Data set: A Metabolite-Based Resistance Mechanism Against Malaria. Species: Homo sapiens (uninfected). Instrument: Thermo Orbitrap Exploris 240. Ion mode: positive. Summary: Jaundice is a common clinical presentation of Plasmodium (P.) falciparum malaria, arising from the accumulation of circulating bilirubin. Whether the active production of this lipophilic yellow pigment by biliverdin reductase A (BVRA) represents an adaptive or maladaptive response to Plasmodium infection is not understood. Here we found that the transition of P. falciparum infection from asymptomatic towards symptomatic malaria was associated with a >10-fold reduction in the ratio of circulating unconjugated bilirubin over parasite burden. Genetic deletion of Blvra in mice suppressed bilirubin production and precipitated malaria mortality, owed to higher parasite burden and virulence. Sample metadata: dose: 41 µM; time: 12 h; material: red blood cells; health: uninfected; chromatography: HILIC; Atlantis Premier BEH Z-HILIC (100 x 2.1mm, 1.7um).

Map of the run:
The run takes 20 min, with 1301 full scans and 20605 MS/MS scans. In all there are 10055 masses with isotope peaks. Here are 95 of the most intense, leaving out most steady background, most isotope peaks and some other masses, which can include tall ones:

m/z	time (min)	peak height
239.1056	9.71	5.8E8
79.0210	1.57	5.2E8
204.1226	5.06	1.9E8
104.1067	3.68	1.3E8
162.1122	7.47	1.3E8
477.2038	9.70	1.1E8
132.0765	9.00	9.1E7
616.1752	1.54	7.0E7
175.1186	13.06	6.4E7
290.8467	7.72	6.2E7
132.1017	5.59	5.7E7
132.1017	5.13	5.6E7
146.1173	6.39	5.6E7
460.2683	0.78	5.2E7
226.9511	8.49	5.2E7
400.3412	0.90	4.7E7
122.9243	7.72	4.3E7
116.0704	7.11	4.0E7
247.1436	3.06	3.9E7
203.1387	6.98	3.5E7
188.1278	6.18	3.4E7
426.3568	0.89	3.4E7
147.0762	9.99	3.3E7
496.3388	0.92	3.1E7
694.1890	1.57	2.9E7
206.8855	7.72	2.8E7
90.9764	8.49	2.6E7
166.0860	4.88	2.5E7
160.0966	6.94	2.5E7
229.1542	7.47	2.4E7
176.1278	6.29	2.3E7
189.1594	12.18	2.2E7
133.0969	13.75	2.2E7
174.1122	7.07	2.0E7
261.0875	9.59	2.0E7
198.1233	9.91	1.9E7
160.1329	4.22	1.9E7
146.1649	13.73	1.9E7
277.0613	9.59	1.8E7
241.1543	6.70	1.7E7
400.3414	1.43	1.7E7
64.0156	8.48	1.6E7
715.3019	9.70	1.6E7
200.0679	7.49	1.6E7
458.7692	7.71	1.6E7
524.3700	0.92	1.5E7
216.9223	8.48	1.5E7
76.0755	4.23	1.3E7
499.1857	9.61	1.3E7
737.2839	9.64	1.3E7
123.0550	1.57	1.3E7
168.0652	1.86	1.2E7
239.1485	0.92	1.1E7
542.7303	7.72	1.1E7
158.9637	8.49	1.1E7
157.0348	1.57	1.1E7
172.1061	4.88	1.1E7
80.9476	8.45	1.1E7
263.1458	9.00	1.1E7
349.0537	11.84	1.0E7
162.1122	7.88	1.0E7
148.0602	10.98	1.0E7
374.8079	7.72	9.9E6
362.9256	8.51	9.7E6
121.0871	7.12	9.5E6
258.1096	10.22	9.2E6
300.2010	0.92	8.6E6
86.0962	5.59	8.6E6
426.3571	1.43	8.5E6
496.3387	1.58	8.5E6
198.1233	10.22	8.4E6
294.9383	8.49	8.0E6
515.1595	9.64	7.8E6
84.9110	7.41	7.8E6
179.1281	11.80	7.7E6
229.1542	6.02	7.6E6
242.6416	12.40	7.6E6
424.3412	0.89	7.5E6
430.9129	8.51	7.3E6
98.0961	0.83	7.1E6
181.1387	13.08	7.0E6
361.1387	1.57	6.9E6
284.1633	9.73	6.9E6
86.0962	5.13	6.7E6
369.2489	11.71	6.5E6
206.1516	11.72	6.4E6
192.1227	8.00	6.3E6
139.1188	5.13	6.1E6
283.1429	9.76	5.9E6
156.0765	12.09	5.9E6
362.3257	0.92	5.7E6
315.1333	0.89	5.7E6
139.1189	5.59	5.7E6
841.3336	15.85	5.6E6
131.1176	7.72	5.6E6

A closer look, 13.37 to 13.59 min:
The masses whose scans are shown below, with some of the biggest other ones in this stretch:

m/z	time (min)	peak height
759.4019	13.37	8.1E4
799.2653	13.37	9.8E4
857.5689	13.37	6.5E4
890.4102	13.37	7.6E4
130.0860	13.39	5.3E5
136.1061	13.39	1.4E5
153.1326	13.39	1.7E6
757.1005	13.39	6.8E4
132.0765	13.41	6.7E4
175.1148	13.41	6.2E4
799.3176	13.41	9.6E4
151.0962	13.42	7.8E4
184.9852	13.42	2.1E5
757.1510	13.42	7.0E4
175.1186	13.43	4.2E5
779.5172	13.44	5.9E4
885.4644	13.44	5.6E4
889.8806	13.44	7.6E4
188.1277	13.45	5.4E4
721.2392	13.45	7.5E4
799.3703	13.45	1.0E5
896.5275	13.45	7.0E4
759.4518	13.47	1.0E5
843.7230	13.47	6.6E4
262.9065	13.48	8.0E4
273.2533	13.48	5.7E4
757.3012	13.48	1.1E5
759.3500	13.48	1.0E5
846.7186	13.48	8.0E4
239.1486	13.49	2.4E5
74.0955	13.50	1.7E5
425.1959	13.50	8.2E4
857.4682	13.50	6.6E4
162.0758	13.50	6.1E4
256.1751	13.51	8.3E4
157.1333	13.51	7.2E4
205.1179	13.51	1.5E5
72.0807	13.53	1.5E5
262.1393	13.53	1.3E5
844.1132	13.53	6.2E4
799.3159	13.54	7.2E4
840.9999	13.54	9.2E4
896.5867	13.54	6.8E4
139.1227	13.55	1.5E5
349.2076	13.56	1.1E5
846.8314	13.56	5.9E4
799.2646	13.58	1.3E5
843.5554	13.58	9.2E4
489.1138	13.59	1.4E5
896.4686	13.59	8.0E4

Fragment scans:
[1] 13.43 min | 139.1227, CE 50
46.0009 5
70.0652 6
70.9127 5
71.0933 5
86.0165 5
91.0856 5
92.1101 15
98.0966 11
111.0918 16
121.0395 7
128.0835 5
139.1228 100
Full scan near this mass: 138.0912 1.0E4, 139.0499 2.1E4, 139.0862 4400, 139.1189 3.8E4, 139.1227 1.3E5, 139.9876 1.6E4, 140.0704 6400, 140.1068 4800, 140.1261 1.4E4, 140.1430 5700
Mass differences fit C2H4 to 111.0918. Fragment formulas: 111.0918 C6H11N2+, 98.0966 C6H12N+, 70.0652 C4H8N+. Ion formula C8H15N2+; adduct and structure open.

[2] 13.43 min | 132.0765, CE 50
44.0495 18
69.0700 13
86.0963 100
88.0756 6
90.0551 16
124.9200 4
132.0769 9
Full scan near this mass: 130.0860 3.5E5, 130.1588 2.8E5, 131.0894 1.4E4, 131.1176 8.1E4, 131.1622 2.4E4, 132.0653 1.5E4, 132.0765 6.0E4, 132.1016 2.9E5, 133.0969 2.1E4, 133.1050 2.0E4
Fragment formulas: 90.0551 C3H8NO2+, 44.0495 C2H6N+. Ion formula C4H10N3O2+; adduct and structure open. Much of the strong signal is not assigned to this ion. The spectrum may be mixed.

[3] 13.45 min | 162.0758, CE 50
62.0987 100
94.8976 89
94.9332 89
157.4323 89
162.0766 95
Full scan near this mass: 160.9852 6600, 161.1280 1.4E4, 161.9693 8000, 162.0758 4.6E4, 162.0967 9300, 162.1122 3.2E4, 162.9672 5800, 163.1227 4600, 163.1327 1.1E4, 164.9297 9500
Tentative composition C6H12NO4+. A better scan would help confirm this. Much of the strong signal is not assigned to this ion. The spectrum may be mixed.

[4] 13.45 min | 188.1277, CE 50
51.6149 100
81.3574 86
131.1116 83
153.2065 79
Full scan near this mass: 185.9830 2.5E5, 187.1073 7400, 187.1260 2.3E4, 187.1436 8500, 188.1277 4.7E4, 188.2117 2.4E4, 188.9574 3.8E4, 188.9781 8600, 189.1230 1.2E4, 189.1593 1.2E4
Ion formula C9H18NO3+; adduct and structure open. A better scan would help confirm this. Much of the strong signal is not assigned to this ion.

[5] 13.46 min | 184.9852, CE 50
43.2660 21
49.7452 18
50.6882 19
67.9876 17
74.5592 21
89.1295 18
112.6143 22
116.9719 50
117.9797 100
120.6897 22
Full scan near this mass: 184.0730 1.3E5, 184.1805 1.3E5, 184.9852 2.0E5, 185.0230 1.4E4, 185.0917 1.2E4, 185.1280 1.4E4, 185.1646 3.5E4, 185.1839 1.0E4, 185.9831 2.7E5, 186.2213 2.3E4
Likely inorganic or metal-containing ion. A better scan would help confirm this. (p = 0.78)

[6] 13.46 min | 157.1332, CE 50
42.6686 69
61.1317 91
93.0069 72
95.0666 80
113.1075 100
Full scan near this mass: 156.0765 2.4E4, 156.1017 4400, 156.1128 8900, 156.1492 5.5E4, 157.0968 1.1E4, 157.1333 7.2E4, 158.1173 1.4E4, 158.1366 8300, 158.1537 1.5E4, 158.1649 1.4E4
Tentative composition C8H17N2O+. Much of the strong signal is not assigned to this ion.

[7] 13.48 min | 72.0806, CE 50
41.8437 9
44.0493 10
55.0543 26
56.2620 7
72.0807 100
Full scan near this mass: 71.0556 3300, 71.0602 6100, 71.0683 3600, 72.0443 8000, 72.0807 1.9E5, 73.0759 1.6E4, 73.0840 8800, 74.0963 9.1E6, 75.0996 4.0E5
Mass differences fit NH3 to 55.0543, C2H4 to 44.0493. Assigned ions: 55.0543 C4H7+, 44.0493 C2H6N+. C4H10N+; most likely C4H9N as [M+H]+. No structure assigned. (p = 0.88).
Structure candidates, most likely first:
- Pyrrolidine, C1CCNC1 as [M+H]+ (0.22)
- 1-aminobutan-2-ol, CCC(O)CN as [M+H-H2O]+ (0.03)
- other (0.75)

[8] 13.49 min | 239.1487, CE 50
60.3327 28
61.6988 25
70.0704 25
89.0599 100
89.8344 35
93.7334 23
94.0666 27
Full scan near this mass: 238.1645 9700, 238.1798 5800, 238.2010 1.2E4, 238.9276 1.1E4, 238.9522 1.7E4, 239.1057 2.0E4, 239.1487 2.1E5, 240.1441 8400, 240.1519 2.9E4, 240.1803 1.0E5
Tentatively pentaethylene glycol, OCCOCCOCCOCCOCCO (C10H22O6, [M+H]+). Much of the strong signal is not assigned to this ion.

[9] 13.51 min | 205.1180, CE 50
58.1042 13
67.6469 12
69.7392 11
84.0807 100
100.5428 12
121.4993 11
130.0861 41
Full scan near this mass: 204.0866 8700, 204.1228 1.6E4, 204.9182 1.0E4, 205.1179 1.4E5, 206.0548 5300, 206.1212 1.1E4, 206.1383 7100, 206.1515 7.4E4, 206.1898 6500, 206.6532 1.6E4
Mass differences fit C2H5NO2 to 130.0861. Assigned product ions: 130.0861 C6H12NO2+, 84.0807 C5H10N+. C8H17N2O4+; most likely C8H16N2O4 as [M+H]+. No structure assigned. (p = 1.00).
Structure candidates for C8H16N2O4 [M+H]+, most likely first:
- CML - carboxymethyl lysine, NC(CCCCNCC(=O)O)C(=O)O (0.28)
- other (0.72)

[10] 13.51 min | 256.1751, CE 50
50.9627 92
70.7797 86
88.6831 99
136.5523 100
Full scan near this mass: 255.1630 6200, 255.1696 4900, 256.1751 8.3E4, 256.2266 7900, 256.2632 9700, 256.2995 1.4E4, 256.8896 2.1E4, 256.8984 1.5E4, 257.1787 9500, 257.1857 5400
Ion formula C10H26NO6+; adduct and structure open. This ion alone may not settle the call. Much of the strong signal is not assigned to this ion.

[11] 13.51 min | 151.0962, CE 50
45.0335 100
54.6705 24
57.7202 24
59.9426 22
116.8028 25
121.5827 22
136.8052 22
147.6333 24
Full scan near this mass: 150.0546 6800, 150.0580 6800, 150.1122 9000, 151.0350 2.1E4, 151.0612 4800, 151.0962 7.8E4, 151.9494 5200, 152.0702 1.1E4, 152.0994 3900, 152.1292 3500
Ion formula C6H15O4+; adduct and structure open. A better scan would help confirm this. Much of the strong signal is not assigned to this ion.

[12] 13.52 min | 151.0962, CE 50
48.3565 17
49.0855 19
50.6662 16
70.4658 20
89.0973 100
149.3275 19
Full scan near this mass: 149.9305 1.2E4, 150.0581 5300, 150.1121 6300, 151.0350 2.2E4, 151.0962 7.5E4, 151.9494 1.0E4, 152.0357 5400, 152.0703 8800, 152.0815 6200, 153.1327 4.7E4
Ion formula C6H15O4+; adduct and structure open. A better scan would help confirm this.

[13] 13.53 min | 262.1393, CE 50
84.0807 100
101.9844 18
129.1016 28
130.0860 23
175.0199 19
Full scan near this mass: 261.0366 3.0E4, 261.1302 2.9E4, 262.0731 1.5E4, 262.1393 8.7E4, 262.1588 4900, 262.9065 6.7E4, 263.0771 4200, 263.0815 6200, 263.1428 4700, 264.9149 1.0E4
Peaks explained: 129.1016 C6H13N2O+, 84.0807 C5H10N+. C10H20N3O5+; most likely C10H19N3O5 as [M+H]+. No structure assigned. (p = 0.89).
Structure candidates for C10H19N3O5 [M+H]+, most likely first:
- Alpha-Aspartyl-lysine, NCCCCC(NC(=O)C(N)CC(=O)O)C(=O)O (0.29)
- H-Lys-Asp-OH, NCCCCC(N)C(=O)NC(CC(=O)O)C(=O)O (0.05)
- other (0.66)

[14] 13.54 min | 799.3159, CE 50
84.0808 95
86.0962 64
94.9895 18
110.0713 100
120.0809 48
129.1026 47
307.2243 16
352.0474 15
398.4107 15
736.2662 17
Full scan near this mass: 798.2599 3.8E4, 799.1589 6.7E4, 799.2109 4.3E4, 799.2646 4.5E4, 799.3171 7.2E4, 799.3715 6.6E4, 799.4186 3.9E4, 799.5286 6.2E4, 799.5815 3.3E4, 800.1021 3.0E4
Low-mass fragments fit 120.0809 C8H10N+, 110.0713 C5H8N3+, 86.0962 C5H12N+, 84.0808 C5H10N+. Often a marker: 120.0809 (phenylalanine immonium), 110.0713 (histidine immonium), 86.0962 (leucine or isoleucine immonium); isomers are possible. The spectrum may be mixed.

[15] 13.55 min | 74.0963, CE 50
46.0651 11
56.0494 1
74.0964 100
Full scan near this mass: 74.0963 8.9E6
Mass differences fit C2H4 to 46.0651. Ion formula C4H12N+; adduct and structure open. May be an in-source fragment. (p = 1.00)

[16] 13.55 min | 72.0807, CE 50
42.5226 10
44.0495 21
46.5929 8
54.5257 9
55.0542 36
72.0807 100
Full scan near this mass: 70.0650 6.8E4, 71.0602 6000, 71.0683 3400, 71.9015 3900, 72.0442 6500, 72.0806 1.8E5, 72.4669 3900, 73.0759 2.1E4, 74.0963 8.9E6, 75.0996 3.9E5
Mass differences fit NH3 to 55.0542, C2H4 to 44.0495. Assigned product ions: 55.0542 C4H7+, 44.0495 C2H6N+. C4H10N+; most likely C4H9N as [M+H]+. No structure assigned. (p = 0.88).
Structure candidates for C4H9N [M+H]+, most likely first:
- Pyrrolidine, C1CCNC1 (0.18)
- butan-1-imine, CCCC=N (0.03)
- other (0.79)

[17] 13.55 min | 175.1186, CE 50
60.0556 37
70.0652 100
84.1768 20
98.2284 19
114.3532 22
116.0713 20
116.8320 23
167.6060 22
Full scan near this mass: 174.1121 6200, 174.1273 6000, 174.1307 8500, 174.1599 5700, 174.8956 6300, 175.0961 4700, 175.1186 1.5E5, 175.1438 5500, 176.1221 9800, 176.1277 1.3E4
[M+H]+ of C6H14N4O2, probably Arginine, NC(N)=NCCCC(N)C(=O)O. (p = 0.89).
Structure candidates for C6H14N4O2 [M+H]+, most likely first:
- Arginine, NC(N)=NCCCC(N)C(=O)O (0.89)
- other (0.11)

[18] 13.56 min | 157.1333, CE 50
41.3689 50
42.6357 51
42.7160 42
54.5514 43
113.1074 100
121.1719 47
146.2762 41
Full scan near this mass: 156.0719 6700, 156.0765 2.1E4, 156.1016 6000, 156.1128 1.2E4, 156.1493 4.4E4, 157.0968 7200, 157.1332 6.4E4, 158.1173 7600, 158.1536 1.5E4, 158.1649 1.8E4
Ion formula C8H17N2O+; adduct and structure open. A better scan would help confirm this. Much of the strong signal is not assigned to this ion.

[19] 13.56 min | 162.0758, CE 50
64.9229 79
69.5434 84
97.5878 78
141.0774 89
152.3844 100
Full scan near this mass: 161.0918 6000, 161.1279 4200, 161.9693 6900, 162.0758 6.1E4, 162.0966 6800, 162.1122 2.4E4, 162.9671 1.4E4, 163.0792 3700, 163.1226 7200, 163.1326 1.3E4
Tentative composition C6H12NO4+. A better scan would help confirm this. Much of the strong signal is not assigned to this ion.

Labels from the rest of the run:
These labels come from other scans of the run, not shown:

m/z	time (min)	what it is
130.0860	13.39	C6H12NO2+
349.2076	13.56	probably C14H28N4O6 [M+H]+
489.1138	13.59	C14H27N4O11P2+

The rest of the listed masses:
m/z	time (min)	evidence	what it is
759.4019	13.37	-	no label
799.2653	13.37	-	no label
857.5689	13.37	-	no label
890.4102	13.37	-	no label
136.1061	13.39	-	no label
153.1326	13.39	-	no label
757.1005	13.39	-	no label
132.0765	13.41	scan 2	probably C4H10N3O2+ (the spectrum may be mixed)
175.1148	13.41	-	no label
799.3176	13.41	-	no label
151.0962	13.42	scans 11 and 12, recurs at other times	probably C6H15O4+ (the spectrum may be mixed) (perhaps background, or a peak's tail)
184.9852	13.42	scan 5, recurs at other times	probably an inorganic or metal-containing ion (perhaps background, or a peak's tail)
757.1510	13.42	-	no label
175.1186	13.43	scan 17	likely Arginine, C6H14N4O2 [M+H]+
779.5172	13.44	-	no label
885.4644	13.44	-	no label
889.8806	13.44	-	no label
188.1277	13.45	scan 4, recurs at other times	probably C9H18NO3+ (the spectrum may be mixed) (perhaps background, or a peak's tail)
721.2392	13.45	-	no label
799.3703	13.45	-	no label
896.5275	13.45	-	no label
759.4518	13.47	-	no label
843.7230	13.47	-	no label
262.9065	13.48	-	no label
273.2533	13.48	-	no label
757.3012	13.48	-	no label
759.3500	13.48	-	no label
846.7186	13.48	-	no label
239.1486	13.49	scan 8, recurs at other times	tentatively pentaethylene glycol, C10H22O6 [M+H]+ (the spectrum may be mixed), usually a lab contaminant (perhaps background, or a peak's tail)
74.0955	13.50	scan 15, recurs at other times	C4H12N+ (perhaps background, or a peak's tail)
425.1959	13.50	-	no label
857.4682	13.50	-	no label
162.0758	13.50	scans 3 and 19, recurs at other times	tentatively C6H12NO4+ (the spectrum may be mixed) (perhaps background, or a peak's tail)
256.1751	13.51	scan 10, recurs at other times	probably C10H26NO6+ (the spectrum may be mixed) (perhaps background, or a peak's tail)
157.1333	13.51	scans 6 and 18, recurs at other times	tentatively C8H17N2O+ (the spectrum may be mixed) (perhaps background, or a peak's tail)
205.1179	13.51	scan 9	probably C8H16N2O4 [M+H]+
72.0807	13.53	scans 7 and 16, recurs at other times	probably C4H9N [M+H]+ (perhaps background, or a peak's tail)
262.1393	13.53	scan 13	probably C10H19N3O5 [M+H]+
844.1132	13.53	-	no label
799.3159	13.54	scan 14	no label
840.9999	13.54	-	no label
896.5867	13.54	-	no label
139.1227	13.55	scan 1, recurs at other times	probably C8H15N2+ (perhaps background, or a peak's tail)
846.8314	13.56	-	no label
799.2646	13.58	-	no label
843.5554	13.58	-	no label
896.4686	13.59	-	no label